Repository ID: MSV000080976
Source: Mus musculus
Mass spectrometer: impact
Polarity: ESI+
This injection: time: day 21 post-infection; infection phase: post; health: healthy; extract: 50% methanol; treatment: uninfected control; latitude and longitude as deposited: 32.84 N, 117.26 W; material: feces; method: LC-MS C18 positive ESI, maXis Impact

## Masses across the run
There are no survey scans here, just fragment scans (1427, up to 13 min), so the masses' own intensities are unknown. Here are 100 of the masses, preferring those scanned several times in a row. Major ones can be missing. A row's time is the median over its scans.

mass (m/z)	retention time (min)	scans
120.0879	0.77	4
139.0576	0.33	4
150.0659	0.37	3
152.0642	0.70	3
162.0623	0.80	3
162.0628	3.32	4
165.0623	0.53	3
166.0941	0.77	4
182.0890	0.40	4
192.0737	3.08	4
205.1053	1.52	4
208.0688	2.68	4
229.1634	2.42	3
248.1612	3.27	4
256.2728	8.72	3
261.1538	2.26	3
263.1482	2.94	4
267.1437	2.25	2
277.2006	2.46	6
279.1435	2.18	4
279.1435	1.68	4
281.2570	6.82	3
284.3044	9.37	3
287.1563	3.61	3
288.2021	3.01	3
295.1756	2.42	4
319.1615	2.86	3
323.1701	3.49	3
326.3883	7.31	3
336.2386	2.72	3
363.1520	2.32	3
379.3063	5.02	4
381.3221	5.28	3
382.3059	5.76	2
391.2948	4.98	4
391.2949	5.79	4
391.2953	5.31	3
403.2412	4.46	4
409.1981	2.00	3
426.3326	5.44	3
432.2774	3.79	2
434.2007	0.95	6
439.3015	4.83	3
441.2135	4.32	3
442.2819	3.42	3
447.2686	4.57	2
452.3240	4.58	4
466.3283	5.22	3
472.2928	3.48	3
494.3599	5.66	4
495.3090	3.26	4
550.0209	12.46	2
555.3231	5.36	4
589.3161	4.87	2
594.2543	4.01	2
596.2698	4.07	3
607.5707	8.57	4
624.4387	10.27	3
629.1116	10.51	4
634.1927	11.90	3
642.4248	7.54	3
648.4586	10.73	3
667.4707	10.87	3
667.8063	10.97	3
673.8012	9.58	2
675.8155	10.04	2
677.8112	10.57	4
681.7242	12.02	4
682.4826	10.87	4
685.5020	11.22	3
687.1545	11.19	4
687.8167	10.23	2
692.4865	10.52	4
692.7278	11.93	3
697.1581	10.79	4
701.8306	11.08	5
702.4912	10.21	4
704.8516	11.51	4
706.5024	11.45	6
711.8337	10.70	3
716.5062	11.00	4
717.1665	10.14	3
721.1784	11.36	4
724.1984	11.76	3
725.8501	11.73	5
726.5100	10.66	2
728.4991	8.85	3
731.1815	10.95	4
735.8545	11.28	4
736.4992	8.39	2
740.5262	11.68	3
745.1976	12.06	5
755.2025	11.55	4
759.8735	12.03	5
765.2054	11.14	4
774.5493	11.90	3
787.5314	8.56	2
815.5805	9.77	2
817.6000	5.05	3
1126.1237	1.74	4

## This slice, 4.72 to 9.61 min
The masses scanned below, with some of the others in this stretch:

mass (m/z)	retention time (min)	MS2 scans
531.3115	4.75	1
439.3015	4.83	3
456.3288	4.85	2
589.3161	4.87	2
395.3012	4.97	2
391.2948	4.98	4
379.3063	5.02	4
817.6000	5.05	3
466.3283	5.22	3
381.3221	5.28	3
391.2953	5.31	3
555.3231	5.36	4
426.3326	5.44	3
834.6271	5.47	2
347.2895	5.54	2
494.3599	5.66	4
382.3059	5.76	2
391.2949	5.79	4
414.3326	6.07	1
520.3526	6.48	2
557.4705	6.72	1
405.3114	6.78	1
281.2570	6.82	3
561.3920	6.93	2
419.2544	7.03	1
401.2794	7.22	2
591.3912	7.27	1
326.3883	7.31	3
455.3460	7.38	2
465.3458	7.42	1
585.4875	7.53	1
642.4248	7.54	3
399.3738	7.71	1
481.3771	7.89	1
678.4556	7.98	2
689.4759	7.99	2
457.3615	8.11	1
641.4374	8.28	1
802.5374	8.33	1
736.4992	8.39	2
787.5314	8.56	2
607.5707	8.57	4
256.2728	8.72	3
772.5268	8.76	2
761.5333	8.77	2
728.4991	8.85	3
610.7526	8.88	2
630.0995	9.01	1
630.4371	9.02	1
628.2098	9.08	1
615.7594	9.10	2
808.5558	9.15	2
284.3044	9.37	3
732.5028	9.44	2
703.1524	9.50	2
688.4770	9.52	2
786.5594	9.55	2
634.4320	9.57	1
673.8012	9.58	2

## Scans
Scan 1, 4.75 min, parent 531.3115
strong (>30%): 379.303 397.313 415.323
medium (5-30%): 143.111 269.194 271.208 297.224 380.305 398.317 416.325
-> Tentative composition C27H48O8P+. A better scan would help confirm this. Much of the strong signal is not assigned to this ion.

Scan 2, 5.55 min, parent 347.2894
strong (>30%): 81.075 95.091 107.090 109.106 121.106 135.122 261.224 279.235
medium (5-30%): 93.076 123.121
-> Formula: undetermined. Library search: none.

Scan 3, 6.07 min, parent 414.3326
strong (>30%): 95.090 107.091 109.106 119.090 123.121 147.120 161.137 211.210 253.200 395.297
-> Formula: undetermined. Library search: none.

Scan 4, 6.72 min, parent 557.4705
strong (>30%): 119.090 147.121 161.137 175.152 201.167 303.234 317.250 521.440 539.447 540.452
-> Formula: undetermined. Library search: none.

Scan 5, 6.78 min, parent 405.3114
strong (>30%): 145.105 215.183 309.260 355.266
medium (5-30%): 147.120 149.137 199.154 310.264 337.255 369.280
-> Tentative composition C27H42NaO+. Another ion of the same compound would help confirm this. Much of the strong signal is not assigned to this ion.

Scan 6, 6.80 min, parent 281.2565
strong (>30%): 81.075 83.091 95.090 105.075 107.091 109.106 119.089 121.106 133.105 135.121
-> Formula: undetermined. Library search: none.

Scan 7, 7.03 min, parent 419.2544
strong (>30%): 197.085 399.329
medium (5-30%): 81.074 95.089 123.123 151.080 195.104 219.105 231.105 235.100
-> Formula: undetermined. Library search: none.

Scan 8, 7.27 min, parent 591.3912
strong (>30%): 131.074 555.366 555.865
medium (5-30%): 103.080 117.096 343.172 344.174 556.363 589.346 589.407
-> Tentative composition C34H55O8+. A better scan would help confirm this.

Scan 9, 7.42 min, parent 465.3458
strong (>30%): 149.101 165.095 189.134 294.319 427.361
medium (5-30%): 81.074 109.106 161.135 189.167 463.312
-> Formula: undetermined. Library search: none.

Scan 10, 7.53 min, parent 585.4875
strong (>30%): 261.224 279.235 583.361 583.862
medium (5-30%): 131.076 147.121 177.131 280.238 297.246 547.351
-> Formula: undetermined. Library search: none.

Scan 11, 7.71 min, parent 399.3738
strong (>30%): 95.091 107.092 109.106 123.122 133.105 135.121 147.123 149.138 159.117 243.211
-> Tentative composition C27H47N2+.

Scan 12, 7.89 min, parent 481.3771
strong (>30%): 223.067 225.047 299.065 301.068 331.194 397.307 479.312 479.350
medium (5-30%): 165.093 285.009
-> Likely siloxane background ion.

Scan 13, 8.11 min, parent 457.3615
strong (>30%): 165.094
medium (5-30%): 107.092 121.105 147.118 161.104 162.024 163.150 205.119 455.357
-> Low-mass fragments fit 163.150 C12H19+, 147.118 C11H15+. Formula: undetermined. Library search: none.

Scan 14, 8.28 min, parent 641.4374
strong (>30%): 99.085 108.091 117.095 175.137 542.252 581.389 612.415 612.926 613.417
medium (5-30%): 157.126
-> Formula: undetermined. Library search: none.

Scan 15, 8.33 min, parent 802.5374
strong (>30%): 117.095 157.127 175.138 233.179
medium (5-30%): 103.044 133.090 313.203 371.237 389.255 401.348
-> Tentative composition C46H77NO8P+. A better scan would help confirm this.

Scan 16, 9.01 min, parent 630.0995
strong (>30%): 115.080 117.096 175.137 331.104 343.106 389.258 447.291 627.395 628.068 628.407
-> Likely siloxane background ion. A better scan would help confirm this.

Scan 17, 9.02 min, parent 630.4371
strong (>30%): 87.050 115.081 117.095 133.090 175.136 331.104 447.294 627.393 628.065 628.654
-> Likely siloxane background ion. A better scan would help confirm this.

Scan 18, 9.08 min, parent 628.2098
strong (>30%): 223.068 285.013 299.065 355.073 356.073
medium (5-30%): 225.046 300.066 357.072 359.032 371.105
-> Likely siloxane background ion.

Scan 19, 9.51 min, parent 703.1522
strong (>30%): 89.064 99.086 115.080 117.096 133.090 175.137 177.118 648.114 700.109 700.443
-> Likely siloxane background ion. A better scan would help confirm this.

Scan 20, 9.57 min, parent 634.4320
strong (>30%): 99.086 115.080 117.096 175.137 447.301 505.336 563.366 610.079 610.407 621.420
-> Tentative composition C34H61NNaO8+. Another ion of the same compound would help confirm this.

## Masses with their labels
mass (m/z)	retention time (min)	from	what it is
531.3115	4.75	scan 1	tentatively C27H48O8P+ (the spectrum may be mixed)
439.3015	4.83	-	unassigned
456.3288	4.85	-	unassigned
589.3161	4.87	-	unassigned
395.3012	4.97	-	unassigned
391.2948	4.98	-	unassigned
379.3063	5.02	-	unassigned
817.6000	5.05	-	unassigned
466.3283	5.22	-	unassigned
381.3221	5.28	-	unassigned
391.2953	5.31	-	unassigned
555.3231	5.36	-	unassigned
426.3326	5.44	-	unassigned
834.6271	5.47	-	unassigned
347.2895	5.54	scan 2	unassigned
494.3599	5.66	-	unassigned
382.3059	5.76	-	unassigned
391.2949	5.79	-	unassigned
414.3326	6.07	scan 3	unassigned
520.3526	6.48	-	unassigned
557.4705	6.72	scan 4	unassigned
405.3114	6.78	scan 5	tentatively C27H42NaO+ (the spectrum may be mixed)
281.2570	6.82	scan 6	unassigned
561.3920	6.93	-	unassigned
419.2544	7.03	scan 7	unassigned
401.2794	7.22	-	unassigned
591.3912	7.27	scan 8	tentatively C34H55O8+
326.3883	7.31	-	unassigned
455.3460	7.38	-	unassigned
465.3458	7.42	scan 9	unassigned
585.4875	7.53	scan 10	unassigned
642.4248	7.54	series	likely an ethoxylated polymer, in a series 44.026 Da apart in neutral mass
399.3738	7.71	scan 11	tentatively C27H47N2+
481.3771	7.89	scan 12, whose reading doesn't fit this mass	unassigned
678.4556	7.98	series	likely an ethoxylated polymer, in a series 44.026 Da apart in neutral mass
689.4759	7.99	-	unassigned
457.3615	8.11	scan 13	unassigned
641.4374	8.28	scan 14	unassigned
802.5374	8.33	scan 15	tentatively C46H77NO8P+, in a PEG-type series, so probably a contaminant
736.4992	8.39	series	likely an ethoxylated polymer, in a series 44.026 Da apart in neutral mass
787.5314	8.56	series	likely an ethoxylated polymer, in a series 44.026 Da apart in neutral mass
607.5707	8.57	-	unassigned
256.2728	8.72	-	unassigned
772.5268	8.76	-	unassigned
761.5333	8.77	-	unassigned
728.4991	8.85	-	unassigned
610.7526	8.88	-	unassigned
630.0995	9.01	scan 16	probably a siloxane background ion
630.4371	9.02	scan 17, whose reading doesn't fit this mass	unassigned
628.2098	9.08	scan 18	probably a siloxane background ion
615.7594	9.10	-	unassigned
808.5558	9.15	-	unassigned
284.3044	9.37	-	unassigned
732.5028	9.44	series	likely an ethoxylated polymer, in a series 44.026 Da apart in neutral mass
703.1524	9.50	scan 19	probably a siloxane background ion, in a PEG-type series, so probably a contaminant
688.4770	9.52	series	likely an ethoxylated polymer, in a series 44.026 Da apart in neutral mass
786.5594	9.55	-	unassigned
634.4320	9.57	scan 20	tentatively C34H61NNaO8+
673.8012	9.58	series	likely an ethoxylated polymer, in a series 44.026 Da apart in neutral mass